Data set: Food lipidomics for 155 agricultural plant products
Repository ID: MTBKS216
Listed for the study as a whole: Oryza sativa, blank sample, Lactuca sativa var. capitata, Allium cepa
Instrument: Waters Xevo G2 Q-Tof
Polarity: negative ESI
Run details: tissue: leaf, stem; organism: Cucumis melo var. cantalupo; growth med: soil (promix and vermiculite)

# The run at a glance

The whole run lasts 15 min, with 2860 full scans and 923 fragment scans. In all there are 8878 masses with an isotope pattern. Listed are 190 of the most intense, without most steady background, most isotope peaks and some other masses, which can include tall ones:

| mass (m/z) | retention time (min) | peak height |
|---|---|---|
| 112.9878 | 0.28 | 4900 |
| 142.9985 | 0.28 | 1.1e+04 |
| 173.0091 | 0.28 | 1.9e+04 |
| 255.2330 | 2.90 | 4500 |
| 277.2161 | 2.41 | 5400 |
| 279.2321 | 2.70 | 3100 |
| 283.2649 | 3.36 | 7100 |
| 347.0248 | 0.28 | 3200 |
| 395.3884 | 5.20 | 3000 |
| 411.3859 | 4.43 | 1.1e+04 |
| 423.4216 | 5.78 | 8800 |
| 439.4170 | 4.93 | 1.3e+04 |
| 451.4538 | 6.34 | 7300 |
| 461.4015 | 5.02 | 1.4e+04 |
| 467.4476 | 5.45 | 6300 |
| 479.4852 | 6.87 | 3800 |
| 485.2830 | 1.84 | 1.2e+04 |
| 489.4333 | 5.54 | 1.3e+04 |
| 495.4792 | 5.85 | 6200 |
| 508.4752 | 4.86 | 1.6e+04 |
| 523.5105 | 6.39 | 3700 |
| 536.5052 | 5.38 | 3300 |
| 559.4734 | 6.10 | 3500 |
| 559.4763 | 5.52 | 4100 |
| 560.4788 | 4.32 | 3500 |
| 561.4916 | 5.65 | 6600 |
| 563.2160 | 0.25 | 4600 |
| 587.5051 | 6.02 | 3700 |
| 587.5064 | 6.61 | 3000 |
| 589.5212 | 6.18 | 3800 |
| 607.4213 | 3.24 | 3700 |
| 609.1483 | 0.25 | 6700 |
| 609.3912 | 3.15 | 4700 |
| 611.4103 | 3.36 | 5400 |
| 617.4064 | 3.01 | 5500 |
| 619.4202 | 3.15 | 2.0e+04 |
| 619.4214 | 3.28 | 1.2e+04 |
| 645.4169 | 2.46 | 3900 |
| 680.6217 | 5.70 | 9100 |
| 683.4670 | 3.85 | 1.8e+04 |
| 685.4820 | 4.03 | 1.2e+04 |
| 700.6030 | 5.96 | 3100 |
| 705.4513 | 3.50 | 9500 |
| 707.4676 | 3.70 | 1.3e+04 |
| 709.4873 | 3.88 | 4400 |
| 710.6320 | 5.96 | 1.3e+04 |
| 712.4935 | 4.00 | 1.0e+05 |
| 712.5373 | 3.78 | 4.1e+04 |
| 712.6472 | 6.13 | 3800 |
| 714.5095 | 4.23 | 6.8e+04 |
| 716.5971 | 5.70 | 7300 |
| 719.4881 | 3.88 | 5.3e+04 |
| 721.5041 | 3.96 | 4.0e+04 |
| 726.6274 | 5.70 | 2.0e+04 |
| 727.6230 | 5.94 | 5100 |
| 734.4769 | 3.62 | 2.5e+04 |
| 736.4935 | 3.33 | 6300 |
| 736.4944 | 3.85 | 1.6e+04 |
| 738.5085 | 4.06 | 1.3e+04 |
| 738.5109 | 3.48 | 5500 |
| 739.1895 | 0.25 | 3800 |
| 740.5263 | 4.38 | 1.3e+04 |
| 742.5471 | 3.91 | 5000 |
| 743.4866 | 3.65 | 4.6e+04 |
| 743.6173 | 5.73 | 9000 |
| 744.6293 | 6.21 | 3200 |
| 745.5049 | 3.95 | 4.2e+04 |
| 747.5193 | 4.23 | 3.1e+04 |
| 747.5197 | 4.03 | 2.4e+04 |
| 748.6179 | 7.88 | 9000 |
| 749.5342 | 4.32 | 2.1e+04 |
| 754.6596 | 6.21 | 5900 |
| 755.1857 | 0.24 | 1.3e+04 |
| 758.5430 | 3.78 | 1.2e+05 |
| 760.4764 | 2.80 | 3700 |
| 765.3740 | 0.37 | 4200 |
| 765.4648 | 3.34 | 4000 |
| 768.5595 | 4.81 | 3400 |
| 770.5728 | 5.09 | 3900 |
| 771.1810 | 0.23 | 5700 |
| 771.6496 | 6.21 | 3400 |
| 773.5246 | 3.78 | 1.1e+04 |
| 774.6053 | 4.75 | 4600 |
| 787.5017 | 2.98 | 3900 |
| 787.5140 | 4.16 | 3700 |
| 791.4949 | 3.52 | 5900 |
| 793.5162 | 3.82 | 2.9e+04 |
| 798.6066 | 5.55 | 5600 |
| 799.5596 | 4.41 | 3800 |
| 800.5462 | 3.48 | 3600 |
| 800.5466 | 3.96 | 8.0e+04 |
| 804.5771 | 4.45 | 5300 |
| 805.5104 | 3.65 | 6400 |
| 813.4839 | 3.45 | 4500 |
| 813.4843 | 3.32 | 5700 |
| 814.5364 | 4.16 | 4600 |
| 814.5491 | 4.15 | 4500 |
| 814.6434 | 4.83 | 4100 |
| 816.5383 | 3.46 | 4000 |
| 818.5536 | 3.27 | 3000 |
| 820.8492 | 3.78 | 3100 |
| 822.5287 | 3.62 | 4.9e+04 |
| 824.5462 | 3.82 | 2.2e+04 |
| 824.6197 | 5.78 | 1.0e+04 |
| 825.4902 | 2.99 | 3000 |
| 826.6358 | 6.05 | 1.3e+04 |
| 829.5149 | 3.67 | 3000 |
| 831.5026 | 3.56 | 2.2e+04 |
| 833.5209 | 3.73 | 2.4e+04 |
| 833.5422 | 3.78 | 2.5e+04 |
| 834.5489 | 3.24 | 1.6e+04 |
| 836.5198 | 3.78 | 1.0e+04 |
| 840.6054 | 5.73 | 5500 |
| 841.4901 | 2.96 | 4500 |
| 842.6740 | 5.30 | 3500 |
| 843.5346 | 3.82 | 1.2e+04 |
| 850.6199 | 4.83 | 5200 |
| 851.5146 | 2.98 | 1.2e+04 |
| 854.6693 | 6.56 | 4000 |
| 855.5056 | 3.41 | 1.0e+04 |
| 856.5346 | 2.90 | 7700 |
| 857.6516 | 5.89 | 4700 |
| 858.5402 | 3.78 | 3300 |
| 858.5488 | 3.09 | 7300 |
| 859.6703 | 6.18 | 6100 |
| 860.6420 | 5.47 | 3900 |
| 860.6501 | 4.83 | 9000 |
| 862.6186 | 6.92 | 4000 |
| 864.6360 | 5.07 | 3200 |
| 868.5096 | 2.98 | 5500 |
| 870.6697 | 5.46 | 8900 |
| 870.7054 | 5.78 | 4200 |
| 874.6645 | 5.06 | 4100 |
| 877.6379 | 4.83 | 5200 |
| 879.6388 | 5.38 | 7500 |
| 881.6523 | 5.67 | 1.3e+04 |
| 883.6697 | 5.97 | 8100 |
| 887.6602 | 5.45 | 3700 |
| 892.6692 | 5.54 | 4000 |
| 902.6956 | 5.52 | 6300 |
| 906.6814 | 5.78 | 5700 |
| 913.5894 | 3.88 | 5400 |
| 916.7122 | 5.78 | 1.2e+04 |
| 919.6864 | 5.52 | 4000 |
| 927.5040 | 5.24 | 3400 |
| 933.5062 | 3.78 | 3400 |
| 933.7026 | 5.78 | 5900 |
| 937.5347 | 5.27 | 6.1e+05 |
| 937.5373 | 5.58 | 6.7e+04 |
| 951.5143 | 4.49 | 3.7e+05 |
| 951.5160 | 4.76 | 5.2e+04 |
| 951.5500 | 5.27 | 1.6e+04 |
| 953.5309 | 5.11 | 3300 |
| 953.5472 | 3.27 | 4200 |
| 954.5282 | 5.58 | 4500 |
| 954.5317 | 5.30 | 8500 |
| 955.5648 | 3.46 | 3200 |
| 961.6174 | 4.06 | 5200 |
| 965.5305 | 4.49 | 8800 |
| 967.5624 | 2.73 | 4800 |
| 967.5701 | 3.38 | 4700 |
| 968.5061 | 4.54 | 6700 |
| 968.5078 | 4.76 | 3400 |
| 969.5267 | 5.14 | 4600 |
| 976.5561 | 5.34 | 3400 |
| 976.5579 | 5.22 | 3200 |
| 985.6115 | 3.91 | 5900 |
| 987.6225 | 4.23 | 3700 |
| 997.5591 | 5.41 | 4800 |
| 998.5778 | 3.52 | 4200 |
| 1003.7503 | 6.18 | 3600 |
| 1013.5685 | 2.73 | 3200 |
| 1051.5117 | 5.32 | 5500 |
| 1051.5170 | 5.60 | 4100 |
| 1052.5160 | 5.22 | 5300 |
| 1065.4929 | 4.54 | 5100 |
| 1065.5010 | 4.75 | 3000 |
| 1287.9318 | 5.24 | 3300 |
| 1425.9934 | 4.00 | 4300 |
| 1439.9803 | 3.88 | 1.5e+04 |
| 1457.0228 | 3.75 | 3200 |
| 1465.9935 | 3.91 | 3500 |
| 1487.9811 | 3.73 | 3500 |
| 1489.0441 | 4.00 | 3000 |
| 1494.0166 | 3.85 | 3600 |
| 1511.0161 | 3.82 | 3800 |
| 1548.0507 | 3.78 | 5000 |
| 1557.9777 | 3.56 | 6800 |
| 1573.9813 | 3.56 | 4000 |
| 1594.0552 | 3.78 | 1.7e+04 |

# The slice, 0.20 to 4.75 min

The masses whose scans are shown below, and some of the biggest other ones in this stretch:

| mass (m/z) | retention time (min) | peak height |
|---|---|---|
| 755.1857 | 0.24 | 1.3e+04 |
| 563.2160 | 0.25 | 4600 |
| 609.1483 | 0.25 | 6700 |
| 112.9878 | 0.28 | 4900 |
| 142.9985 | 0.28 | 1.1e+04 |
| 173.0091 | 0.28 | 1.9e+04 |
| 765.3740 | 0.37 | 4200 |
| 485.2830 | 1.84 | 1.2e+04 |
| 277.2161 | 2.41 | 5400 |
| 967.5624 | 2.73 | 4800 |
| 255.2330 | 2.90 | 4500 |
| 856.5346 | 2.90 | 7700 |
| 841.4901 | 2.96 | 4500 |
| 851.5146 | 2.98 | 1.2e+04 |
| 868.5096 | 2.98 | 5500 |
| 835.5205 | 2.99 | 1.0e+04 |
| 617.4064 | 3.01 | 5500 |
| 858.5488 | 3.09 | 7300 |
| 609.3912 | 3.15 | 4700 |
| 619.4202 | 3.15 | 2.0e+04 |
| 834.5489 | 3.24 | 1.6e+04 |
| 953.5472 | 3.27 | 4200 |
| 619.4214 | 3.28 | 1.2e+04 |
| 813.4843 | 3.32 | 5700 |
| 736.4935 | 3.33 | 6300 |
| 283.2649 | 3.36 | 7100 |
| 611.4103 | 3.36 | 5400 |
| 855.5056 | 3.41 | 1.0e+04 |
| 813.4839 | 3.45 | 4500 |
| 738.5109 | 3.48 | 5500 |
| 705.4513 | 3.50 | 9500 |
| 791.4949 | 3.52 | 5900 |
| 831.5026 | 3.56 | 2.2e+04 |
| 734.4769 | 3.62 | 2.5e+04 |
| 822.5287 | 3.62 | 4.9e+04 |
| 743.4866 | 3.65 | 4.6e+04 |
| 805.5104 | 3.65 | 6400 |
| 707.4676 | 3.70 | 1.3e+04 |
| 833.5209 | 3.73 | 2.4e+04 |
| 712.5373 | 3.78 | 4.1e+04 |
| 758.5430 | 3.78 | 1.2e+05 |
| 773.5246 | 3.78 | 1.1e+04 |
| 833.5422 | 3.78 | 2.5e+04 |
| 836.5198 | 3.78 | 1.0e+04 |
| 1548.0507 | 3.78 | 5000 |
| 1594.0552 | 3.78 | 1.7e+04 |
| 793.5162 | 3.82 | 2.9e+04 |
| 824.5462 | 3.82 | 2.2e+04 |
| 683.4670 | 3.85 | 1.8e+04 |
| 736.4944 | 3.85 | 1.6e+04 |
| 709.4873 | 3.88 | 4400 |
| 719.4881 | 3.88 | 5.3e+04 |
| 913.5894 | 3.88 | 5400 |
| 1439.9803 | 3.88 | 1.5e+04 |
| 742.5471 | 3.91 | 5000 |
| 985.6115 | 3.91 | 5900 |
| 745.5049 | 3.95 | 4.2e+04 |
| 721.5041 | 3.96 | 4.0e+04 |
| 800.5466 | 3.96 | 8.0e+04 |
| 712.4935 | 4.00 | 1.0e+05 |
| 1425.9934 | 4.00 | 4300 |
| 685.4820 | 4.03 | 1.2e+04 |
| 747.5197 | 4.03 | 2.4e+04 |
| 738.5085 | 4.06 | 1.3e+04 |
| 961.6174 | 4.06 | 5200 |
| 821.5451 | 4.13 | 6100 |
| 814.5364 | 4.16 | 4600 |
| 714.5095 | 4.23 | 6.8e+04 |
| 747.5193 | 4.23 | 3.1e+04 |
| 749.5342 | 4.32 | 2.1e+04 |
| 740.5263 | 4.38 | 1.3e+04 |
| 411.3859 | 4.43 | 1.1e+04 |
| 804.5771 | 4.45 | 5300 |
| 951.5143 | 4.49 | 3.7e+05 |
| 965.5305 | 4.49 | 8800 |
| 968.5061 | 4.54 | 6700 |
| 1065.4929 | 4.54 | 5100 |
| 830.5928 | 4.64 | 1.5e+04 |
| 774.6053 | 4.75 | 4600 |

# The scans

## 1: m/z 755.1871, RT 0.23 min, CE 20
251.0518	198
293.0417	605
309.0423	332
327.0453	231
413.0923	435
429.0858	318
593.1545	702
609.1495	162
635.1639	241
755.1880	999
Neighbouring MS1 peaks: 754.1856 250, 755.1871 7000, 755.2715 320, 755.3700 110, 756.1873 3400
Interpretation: Tentative composition C36H35O18-. Likely class: Flavonoids.
Fragment ions:
  413.0923 = C14H21O14-
  429.0858 = C14H21O15-
  593.1545 = C27H29O15-
  609.1495 = C27H29O16-
  635.1639 = C29H31O16-
  755.1880 = C36H35O18- (precursor)

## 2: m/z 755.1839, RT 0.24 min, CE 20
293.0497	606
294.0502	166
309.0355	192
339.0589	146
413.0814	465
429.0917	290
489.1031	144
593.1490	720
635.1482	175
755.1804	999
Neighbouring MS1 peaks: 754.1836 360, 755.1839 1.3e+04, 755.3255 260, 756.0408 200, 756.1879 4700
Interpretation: Tentative composition C36H35O18-. Likely class: Flavonoids.
Fragment ions:
  293.0497 = C10H13O10-
  489.1031 = C23H21O12-
  593.1490 = C27H29O15-
  755.1804 = C36H35O18- (precursor)
Structure candidates for C36H36O18 [M-H]-, most likely first:
  11% CC1OC(Oc2cc(O)c3c(=O)c(O)c(-c4ccc(O)cc4)oc3c2)C(O)C(O)C1OC1OC(COC(=O)C=Cc2ccc(O)c(O)c2)C(O)C(O)C1O
  10% CC1OC(Oc2cc(O)c3c(=O)c(O)c(-c4ccc(O)cc4)oc3c2)C(OC2OC(COC(=O)C=Cc3ccc(O)c(O)c3)C(O)C(O)C2O)C(O)C1O
  6% O=C(C=Cc1ccc(O)c(O)c1)OCC1OC(OC2C(c3c(O)cc4oc(-c5ccc(O)cc5)cc(=O)c4c3O)OC(CO)C(O)C2O)C(O)C(O)C1O
  6% Isovitexin 7-O-(6'''-caffeoyl)-glucopyranoside, O=C(C=Cc1ccc(O)c(O)c1)OCC1OC(Oc2cc3oc(-c4ccc(O)cc4)cc(=O)c3c(O)c2C2OC(CO)C(O)C(O)C2O)C(O)C(O)C1O
  67% other

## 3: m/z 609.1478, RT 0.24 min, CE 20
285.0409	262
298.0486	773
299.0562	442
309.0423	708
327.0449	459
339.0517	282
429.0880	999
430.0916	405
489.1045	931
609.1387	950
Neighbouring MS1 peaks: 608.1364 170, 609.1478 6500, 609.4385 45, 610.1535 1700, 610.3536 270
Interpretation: Appears at about the same time as scan 1, whose fragments include this mass, so it may be a piece formed before the scan. From this scan alone: Losses from the precursor: C12H20O10 to 285.0409.

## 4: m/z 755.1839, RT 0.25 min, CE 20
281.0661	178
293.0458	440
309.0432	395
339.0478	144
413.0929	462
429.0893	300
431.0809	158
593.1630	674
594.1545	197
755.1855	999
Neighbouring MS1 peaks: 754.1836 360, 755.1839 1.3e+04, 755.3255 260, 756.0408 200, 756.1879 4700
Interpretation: [M-H]- of C36H36O18; a weak lead is Isoorientin 2''-[p-coumaroyl-(->6)-glucoside], O=C(C=Cc1ccc(O)cc1)OCC1OC(OC2C(c3c(O)cc4oc(-c5ccc(O)c(O)c5)cc(=O)c4c3O)OC(CO)C(O)C2O)C(O)C(O)C1O or something close to it. Likely class: Flavonoids.
Fragment ions:
  281.0661 = C13H13O7-
  293.0458 = C17H9O5-
  413.0929 = C14H21O14-
  429.0893 = C14H21O15-
  431.0809 = C17H19O13-
  593.1630 = C31H29O12-
  755.1855 = C36H35O18- (precursor)

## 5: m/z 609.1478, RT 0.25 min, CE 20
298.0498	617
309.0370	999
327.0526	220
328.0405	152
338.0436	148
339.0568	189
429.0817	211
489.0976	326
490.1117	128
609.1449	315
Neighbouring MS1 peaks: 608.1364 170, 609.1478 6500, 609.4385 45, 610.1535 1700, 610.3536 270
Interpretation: Appears at about the same time as scan 1, whose fragments include this mass, so it may be a piece formed before the scan. Going by this scan only: Ion formula C27H29O16-; adduct and structure open.
Fragment ions:
  298.0498 = C16H10O6-•
  327.0526 = C17H11O7-
  338.0436 = C18H10O7-•
  339.0568 = C11H15O12-
  429.0817 = C21H17O10-
  490.1117 = C23H22O12-•
  609.1449 = C27H29O16- (precursor)

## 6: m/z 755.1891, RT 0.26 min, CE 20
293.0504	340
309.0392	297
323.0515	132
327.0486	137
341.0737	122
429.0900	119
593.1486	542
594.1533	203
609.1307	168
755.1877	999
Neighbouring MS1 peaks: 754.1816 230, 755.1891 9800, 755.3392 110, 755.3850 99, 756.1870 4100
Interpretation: Likely Isoorientin 2''-[p-coumaroyl-(->6)-glucoside], O=C(C=Cc1ccc(O)cc1)OCC1OC(OC2C(c3c(O)cc4oc(-c5ccc(O)c(O)c5)cc(=O)c4c3O)OC(CO)C(O)C2O)C(O)C(O)C1O or a close isomer (C36H36O18, [M-H]-). A better scan would help confirm this.
Fragment ions:
  293.0504 = C10H13O10-
  309.0392 = C17H9O6-
  327.0486 = C17H11O7-
  341.0737 = C11H17O12-
  429.0900 = C14H21O15-
  755.1877 = C36H35O18- (precursor)
Structure candidates for C36H36O18 [M-H]-, most likely first:
  9% Isoorientin 2''-[p-coumaroyl-(->6)-glucoside], O=C(C=Cc1ccc(O)cc1)OCC1OC(OC2C(c3c(O)cc4oc(-c5ccc(O)c(O)c5)cc(=O)c4c3O)OC(CO)C(O)C2O)C(O)C(O)C1O
  3% O=C(C=Cc1ccc(O)c(O)c1)OCC1OC(OC2C(c3c(O)cc4oc(-c5ccc(O)cc5)cc(=O)c4c3O)OC(CO)C(O)C2O)C(O)C(O)C1O
  88% other

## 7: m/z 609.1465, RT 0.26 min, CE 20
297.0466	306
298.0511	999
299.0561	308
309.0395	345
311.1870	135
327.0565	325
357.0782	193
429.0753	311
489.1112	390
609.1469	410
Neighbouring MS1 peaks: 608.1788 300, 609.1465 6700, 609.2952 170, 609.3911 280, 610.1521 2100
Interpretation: Elutes with scan 1, which has this ion among its fragments, so it may be a piece formed before the scan. From this scan alone: Ion formula C27H29O16-; adduct and structure open.

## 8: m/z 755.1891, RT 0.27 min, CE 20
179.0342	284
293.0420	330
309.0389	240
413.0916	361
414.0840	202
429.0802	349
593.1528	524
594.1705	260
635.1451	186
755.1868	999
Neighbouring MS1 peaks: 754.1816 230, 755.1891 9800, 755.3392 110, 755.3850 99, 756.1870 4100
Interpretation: [M-H]- of C36H36O18; a weak lead is Isoorientin 2''-[p-coumaroyl-(->6)-glucoside], O=C(C=Cc1ccc(O)cc1)OCC1OC(OC2C(c3c(O)cc4oc(-c5ccc(O)c(O)c5)cc(=O)c4c3O)OC(CO)C(O)C2O)C(O)C(O)C1O or something close to it. A better scan would help confirm this.
Fragment ions:
  179.0342 = C9H7O4-
  309.0389 = C17H9O6-
  413.0916 = C14H21O14-
  429.0802 = C21H17O10-
  593.1528 = C27H29O15-
  594.1705 = C31H30O12-•
  755.1868 = C36H35O18- (precursor)

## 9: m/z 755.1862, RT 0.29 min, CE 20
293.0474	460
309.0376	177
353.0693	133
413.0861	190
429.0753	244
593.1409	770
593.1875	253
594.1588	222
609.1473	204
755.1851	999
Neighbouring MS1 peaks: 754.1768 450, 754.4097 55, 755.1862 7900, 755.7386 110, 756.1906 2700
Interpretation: Tentative composition C36H35O18-. Likely class: Flavonoids.
Fragment ions:
  413.0861 = C21H17O9-
  593.1409 = C34H25O10-
  594.1588 = C27H30O15-•
  609.1473 = C27H29O16-
  755.1851 = C36H35O18- (precursor)
Structure candidates for C36H36O18 [M-H]-, most likely first:
  17% CC1OC(Oc2cc(O)c3c(=O)c(O)c(-c4ccc(O)cc4)oc3c2)C(O)C(O)C1OC1OC(COC(=O)C=Cc2ccc(O)c(O)c2)C(O)C(O)C1O
  7% CC1OC(Oc2cc(O)c3c(=O)c(O)c(-c4ccc(O)cc4)oc3c2)C(OC2OC(COC(=O)C=Cc3ccc(O)c(O)c3)C(O)C(O)C2O)C(O)C1O
  6% CC1OC(Oc2cc(O)c3c(=O)c(O)c(-c4ccc(O)cc4)oc3c2)C(O)C(OC2OC(COC(=O)C=Cc3ccc(O)c(O)c3)C(O)C(O)C2O)C1O
  5% CC1OC(Oc2c(-c3ccc(O)cc3)oc3cc(O)cc(O)c3c2=O)C(O)C(O)C1OC1OC(COC(=O)C=Cc2ccc(O)c(O)c2)C(O)C(O)C1O
  65% other

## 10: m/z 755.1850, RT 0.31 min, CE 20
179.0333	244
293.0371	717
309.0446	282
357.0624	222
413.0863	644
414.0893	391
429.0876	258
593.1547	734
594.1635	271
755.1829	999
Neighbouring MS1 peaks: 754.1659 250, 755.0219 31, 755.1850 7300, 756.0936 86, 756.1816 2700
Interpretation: Ion formula C36H35O18-; adduct and structure open. Likely class: Flavonoids.
Fragment ions:
  309.0446 = C10H13O11-
  357.0624 = C18H13O8-
  413.0863 = C21H17O9-
  429.0876 = C14H21O15-
  755.1829 = C36H35O18- (precursor)

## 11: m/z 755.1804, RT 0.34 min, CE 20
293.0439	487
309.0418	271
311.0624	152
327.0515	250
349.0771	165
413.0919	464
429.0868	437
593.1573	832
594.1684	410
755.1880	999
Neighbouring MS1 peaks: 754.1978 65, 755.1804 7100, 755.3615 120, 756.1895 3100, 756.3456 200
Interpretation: Tentative composition C36H35O18-.
Fragment ions:
  293.0439 = C17H9O5-
  309.0418 = C17H9O6-
  311.0624 = C10H15O11-
  327.0515 = C17H11O7-
  349.0771 = C13H17O11-
  413.0919 = C14H21O14-
  429.0868 = C14H21O15-
  755.1880 = C36H35O18- (precursor)

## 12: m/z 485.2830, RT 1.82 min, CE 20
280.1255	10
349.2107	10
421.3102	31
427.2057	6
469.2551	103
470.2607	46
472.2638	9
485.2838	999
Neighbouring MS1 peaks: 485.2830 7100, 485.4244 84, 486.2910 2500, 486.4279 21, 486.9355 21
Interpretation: Tentative composition C29H42O4P-. A better scan would help confirm this.

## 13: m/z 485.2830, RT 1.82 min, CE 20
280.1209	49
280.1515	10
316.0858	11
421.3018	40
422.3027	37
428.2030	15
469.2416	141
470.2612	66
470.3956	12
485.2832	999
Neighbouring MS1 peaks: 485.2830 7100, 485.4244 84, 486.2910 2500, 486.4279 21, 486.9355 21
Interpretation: Tentative composition C29H42O4P-. A better scan would help confirm this.

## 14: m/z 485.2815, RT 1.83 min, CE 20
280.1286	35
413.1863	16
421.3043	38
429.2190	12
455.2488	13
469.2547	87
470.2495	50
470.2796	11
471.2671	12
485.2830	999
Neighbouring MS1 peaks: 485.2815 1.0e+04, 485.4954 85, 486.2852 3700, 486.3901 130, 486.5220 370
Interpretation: Tentative composition C29H42O4P-. A better scan would help confirm this.

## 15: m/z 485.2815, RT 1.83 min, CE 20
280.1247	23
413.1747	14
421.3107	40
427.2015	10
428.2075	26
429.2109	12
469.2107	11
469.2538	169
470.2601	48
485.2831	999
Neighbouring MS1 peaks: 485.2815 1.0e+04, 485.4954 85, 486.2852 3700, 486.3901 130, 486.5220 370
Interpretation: [M-H]- of C29H43O4P; best candidate, uncertain: CC(C)(C)c1cc2c(c(C(C)(C)C)c1)OP(=O)(O)Oc1c(cc(C(C)(C)C)cc1C(C)(C)C)C2. A better scan would help confirm this.
Fragment ions:
  280.1247 = C15H21O3P-•
  427.2015 = C25H32O4P-
  469.2538 = C28H38O4P-
  485.2831 = C29H42O4P- (precursor)
Structure candidates for C29H43O4P [M-H]-, most likely first:
  58% CC(C)(C)c1cc2c(c(C(C)(C)C)c1)OP(=O)(O)Oc1c(cc(C(C)(C)C)cc1C(C)(C)C)C2
  42% other

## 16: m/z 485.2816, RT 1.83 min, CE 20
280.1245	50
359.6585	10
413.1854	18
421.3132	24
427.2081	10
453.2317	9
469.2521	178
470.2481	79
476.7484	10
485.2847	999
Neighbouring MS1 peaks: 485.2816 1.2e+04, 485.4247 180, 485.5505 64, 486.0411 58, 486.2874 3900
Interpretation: [M-H]- of C29H43O4P; best candidate, uncertain: CC(C)(C)c1cc2c(c(C(C)(C)C)c1)OP(=O)(O)Oc1c(cc(C(C)(C)C)cc1C(C)(C)C)C2. A better scan would help confirm this.
Fragment ions:
  280.1245 = C15H21O3P-•
  469.2521 = C28H38O4P-
  485.2847 = C29H42O4P- (precursor)
Structure candidates for C29H43O4P [M-H]-, most likely first:
  58% CC(C)(C)c1cc2c(c(C(C)(C)C)c1)OP(=O)(O)Oc1c(cc(C(C)(C)C)cc1C(C)(C)C)C2
  42% other

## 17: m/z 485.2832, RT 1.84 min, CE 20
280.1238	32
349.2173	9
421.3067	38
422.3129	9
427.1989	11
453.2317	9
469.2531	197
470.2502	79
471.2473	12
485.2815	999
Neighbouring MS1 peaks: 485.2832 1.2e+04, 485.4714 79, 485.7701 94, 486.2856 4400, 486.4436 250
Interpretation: [M-H]- of C29H43O4P; best candidate, uncertain: CC(C)(C)c1cc2c(c(C(C)(C)C)c1)OP(=O)(O)Oc1c(cc(C(C)(C)C)cc1C(C)(C)C)C2. A better scan would help confirm this.
Fragment ions:
  280.1238 = C15H21O3P-•
  469.2531 = C28H38O4P-
  485.2815 = C29H42O4P- (precursor)
Structure candidates for C29H43O4P [M-H]-, most likely first:
  58% CC(C)(C)c1cc2c(c(C(C)(C)C)c1)OP(=O)(O)Oc1c(cc(C(C)(C)C)cc1C(C)(C)C)C2
  42% other

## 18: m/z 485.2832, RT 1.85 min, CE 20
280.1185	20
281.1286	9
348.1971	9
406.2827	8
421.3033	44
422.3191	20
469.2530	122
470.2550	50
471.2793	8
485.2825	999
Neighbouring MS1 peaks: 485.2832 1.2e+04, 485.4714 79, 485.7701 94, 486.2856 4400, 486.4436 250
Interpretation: Tentative composition C29H42O4P-. A better scan would help confirm this.

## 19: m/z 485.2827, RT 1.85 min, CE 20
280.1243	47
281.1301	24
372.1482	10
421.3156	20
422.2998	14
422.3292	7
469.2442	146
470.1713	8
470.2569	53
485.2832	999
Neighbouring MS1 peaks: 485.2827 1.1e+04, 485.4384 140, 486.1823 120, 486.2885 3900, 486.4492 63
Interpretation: Tentative composition C29H42O4P-. A better scan would help confirm this.

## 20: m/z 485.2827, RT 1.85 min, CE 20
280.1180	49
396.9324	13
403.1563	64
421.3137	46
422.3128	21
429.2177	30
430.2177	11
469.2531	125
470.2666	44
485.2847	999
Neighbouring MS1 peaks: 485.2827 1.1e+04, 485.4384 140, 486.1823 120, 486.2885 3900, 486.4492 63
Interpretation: Tentative composition C29H42O4P-. A better scan would help confirm this.

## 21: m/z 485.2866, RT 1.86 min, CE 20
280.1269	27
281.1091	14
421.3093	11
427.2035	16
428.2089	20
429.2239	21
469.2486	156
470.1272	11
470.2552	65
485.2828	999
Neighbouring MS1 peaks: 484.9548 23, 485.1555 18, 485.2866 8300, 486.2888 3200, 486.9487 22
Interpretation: [M-H]- of C29H43O4P; best candidate, uncertain: CC(C)(C)c1cc2c(c(C(C)(C)C)c1)OP(=O)(O)Oc1c(cc(C(C)(C)C)cc1C(C)(C)C)C2. A better scan would help confirm this.
Fragment ions:
  427.2035 = C25H32O4P-
  469.2486 = C28H38O4P-
  485.2828 = C29H42O4P- (precursor)
Structure candidates for C29H43O4P [M-H]-, most likely first:
  58% CC(C)(C)c1cc2c(c(C(C)(C)C)c1)OP(=O)(O)Oc1c(cc(C(C)(C)C)cc1C(C)(C)C)C2
  42% other

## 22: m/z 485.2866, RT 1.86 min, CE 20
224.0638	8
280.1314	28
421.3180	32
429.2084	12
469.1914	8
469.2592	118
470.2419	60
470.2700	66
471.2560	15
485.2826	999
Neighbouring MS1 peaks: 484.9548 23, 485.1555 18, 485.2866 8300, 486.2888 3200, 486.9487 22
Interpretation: Tentative composition C29H42O4P-. A better scan would help confirm this.

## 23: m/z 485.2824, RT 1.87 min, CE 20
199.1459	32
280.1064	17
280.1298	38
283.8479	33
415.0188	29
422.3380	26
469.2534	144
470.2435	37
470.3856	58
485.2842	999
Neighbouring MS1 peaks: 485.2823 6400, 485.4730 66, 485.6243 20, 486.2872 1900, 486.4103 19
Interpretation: Tentative composition C29H42O4P-. A better scan would help confirm this.

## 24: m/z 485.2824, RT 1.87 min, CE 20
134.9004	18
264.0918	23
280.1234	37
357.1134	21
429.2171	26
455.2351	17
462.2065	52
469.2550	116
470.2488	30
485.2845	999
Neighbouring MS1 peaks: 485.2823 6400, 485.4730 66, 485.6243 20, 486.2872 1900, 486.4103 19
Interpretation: Tentative composition C29H42O4P-. A better scan would help confirm this.

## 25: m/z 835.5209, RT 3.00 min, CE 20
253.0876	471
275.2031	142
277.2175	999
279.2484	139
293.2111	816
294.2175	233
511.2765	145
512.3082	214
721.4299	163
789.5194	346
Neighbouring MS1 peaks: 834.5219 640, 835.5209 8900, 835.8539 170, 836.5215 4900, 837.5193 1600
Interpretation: Tentative composition C46H75O13-.
Fragment ions:
  253.0876 = C16H13O3-
  275.2031 = C18H27O2-
  293.2111 = C18H29O3-
  511.2765 = C23H43O12-
  721.4299 = C43H61O9-
  789.5194 = C45H73O11-

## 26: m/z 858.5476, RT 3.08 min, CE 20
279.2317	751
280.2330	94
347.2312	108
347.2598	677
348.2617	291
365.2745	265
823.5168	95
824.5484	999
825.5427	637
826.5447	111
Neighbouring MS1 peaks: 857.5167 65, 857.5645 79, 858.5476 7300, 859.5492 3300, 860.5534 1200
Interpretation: Tentative composition C45H81NO12P-. A better scan would help confirm this.

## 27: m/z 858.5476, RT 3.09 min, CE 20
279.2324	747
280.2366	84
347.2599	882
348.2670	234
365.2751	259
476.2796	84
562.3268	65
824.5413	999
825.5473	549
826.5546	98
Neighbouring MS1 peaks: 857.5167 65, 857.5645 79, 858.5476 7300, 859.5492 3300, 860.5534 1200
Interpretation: Tentative composition C45H81NO12P-. A better scan would help confirm this.
Fragment ions:
  279.2324 = C18H31O2-
  347.2599 = C22H35O3-
  476.2796 = C23H43NO7P-

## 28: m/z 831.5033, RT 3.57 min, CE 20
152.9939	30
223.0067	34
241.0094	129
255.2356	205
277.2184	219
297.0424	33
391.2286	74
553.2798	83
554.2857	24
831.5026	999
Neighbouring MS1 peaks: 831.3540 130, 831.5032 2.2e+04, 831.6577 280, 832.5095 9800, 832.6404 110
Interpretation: Ion formula C43H76O13P-; adduct and structure open. A better scan would help confirm this.

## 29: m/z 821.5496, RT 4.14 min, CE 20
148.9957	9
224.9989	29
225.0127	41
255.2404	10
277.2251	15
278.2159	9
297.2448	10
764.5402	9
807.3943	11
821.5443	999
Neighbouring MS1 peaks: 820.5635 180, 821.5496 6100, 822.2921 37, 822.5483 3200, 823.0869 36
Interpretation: Ion formula C43H81O12S-; adduct and structure open. A better scan would help confirm this.

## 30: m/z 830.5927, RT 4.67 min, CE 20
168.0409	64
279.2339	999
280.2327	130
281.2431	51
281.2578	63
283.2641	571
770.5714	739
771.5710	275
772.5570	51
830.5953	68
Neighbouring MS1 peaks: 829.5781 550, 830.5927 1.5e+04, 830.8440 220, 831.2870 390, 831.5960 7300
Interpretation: The fragments point to phosphatidylcholine: PC 18:0_18:2, C44H84NO8P, [M+HCOO]-.
Fragment ions:
  279.2339 = C18H31O2-
  283.2641 = C18H35O2-
  770.5714 = C43H81NO8P-
  830.5953 = C45H85NO10P- (precursor)

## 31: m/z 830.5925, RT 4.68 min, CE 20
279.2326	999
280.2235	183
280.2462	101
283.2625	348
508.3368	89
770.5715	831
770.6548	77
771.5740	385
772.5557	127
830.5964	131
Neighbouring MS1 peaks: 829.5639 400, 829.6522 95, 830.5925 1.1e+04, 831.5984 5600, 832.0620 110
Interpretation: The fragments point to phosphatidylcholine: PC 18:0_18:2, C44H84NO8P, [M+HCOO]-.
Fragment ions:
  279.2326 = C18H31O2-
  283.2625 = C18H35O2-
  770.5715 = C43H81NO8P-
  830.5964 = C45H85NO10P- (precursor)

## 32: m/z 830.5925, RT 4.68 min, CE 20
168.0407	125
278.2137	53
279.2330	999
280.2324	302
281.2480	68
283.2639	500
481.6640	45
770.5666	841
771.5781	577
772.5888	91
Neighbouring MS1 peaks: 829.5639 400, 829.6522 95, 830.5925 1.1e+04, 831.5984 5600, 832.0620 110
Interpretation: Level 3: PC 18:0_18:2 | C44H84NO8P | [M+HCOO]-. Double-bond positions are not determined.
Fragment ions:
  278.2137 = C17H28NO2-
  279.2330 = C18H31O2-
  281.2480 = C18H33O2-
  283.2639 = C18H35O2-
  770.5666 = C43H81NO8P-
  771.5781 = C43H82NO8P-•

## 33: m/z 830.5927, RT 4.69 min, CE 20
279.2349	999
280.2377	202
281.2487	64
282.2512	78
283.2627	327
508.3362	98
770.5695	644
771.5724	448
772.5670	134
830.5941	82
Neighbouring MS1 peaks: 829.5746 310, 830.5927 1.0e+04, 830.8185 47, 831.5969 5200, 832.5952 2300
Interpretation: The fragments point to phosphatidylcholine: PC 18:0_18:2, C44H84NO8P, [M+HCOO]-.
Fragment ions:
  281.2487 = C18H33O2-
  283.2627 = C18H35O2-
  770.5695 = C43H81NO8P-
  830.5941 = C45H85NO10P- (precursor)

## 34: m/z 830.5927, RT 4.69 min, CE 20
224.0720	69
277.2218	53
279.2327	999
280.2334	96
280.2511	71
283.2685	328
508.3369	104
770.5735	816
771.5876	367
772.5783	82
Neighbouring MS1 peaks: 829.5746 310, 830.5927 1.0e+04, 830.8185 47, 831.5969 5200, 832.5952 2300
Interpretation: Ion C45H85NO10P-, likely [M+HCOO]- of C44H84NO8P; structure open. Likely class: Glycerophospholipids.
Fragment ions:
  224.0720 = C14H10NO2-
  279.2327 = C18H31O2-
  508.3369 = C29H48O7-•
  770.5735 = C43H81NO8P-
  771.5876 = C44H84O8P-

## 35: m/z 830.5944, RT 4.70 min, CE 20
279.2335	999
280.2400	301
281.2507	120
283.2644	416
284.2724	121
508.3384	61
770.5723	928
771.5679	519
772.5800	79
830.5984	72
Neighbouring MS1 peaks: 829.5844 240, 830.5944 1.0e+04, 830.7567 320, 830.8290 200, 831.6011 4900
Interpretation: phosphatidylcholine; PC 18:0_18:2; C44H84NO8P; [M+HCOO]-.
Fragment ions:
  279.2335 = C18H31O2-
  283.2644 = C18H35O2-
  508.3384 = C25H51NO7P-
  770.5723 = C43H81NO8P-
  830.5984 = C45H85NO10P- (precursor)

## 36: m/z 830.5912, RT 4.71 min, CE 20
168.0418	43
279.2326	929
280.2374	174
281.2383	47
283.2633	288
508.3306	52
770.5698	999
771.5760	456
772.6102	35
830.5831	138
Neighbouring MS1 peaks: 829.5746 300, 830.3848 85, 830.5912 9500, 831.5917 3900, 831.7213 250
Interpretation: PC 18:0_18:2, C44H84NO8P, [M+HCOO]-; phosphatidylcholine by its class-specific fragments.
Fragment ions:
  279.2326 = C18H31O2-
  283.2633 = C18H35O2-
  770.5698 = C43H81NO8P-
  830.5831 = C45H85NO10P- (precursor)

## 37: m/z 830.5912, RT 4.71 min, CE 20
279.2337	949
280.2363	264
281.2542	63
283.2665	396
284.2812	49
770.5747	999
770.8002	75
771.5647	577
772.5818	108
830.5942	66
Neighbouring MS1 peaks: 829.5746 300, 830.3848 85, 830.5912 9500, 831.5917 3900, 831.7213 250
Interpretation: PC 18:0_18:2, C44H84NO8P, [M+HCOO]-; phosphatidylcholine by its class-specific fragments. Chain lengths come from the fragments; sn-positions and double-bond positions are open.
Fragment ions:
  279.2337 = C18H31O2-
  830.5942 = C45H85NO10P- (precursor)

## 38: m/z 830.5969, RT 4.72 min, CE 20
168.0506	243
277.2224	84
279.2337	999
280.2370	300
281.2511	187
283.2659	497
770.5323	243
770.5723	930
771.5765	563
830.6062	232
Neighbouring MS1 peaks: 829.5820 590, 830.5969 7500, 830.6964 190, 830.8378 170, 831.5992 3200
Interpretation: PC 36:2, C44H84NO8P, [M+HCOO]-; phosphatidylcholine by its class-specific fragments. Sum composition; the individual chains are not resolved.
Fragment ions:
  168.0506 = C4H10NO6-
  279.2337 = C18H31O2-
  283.2659 = C18H35O2-
  770.5323 = C42H77NO9P-
  770.5723 = C43H81NO8P-
  771.5765 = C43H82NO8P-•

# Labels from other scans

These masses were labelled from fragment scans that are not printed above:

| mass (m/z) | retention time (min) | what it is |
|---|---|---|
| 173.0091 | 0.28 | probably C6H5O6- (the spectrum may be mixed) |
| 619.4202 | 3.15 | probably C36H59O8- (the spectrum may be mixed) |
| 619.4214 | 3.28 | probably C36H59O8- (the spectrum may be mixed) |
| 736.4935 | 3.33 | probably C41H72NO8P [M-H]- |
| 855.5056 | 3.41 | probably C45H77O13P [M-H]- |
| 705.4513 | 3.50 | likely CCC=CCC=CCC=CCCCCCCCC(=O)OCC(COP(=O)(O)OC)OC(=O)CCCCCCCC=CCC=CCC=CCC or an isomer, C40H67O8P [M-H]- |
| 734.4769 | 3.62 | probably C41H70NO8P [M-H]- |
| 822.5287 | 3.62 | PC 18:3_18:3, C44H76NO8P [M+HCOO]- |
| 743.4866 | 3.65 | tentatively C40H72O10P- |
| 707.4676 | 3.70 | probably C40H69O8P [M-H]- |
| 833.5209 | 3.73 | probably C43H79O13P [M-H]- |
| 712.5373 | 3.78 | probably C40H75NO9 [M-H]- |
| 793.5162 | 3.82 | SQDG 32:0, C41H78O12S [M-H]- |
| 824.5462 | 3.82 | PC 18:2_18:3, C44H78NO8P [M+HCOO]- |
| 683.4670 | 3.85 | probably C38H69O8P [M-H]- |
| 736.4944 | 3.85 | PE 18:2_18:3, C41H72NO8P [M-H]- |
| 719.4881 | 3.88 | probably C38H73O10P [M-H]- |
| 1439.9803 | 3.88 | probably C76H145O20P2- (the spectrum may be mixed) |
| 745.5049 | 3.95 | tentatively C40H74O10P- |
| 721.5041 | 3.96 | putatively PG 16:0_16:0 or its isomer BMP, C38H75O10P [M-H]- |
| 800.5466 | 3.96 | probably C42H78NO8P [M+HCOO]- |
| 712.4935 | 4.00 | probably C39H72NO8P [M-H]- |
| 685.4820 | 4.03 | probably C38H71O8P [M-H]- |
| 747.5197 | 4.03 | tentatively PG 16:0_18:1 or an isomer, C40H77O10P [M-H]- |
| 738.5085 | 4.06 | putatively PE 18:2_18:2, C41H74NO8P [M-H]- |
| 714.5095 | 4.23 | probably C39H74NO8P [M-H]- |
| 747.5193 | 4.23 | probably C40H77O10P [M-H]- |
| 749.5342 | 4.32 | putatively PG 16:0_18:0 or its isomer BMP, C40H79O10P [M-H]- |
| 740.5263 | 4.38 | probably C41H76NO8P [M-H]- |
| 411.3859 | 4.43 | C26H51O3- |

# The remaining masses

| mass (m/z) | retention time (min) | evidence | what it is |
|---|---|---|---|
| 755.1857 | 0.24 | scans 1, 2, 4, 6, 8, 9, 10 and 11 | likely Isoorientin 2''-[p-coumaroyl-(->6)-glucoside] or an isomer, C36H36O18 [M-H]- |
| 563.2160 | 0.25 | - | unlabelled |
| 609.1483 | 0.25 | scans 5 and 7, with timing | C27H29O16-, probably an in-source fragment of the molecule that gives 755.1857 (C36H36O18) |
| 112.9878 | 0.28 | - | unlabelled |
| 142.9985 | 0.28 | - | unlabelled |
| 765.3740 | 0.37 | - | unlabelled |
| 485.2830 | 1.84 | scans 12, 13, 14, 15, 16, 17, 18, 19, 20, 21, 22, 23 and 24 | tentatively CC(C)(C)c1cc2c(c(C(C)(C)C)c1)OP(=O)(O)Oc1c(cc(C(C)(C)C)cc1C(C)(C)C)C2, C29H43O4P [M-H]-, usually a lab contaminant |
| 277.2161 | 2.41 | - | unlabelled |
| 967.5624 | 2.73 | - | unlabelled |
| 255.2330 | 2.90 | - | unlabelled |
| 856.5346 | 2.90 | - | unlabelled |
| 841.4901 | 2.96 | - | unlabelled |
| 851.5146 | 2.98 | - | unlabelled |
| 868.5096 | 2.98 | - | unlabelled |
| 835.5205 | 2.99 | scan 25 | tentatively C46H75O13- |
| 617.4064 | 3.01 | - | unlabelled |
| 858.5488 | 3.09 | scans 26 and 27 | tentatively C45H81NO12P- |
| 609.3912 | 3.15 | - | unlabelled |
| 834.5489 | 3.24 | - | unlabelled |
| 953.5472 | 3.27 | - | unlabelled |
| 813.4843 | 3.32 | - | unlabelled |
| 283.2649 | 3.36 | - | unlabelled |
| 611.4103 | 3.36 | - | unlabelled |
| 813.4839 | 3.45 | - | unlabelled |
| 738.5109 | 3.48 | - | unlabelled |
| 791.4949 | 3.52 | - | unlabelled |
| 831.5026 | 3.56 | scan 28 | probably C43H76O13P- |
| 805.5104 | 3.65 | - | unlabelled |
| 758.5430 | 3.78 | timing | probably [M+HCOO]- of the molecule that gives 712.5373 (C40H75NO9) |
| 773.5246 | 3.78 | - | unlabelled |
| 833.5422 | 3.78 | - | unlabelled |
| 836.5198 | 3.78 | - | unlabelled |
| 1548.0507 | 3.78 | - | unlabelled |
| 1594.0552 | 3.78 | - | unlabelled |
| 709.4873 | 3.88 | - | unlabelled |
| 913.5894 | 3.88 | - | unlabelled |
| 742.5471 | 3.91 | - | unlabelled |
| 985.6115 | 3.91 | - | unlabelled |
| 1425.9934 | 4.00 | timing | probably [2M-H]- of the molecule that gives 712.4935 (C39H72NO8P) |
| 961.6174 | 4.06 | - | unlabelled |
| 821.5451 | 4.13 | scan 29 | probably C43H81O12S- |
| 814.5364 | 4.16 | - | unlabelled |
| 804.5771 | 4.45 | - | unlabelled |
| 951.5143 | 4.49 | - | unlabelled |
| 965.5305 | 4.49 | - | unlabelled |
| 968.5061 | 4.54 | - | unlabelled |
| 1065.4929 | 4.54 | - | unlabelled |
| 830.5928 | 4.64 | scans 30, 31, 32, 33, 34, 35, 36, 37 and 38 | PC 18:0_18:2, C44H84NO8P [M+HCOO]- |
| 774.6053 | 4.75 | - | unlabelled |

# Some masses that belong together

- At 0.24 min, 2 masses probably come from one molecule, likely Isoorientin 2''-[p-coumaroyl-(->6)-glucoside] or an isomer (C36H36O18): 755.1857 [M-H]- and 609.1483 fragment.
- At 3.78 min, 2 masses probably come from one molecule, C40H75NO9: 712.5373 [M-H]- and 758.5430 [M+HCOO]-.
- At 4.00 min, 2 masses probably come from one molecule, C39H72NO8P: 712.4935 [M-H]- and 1425.9934 [2M-H]-.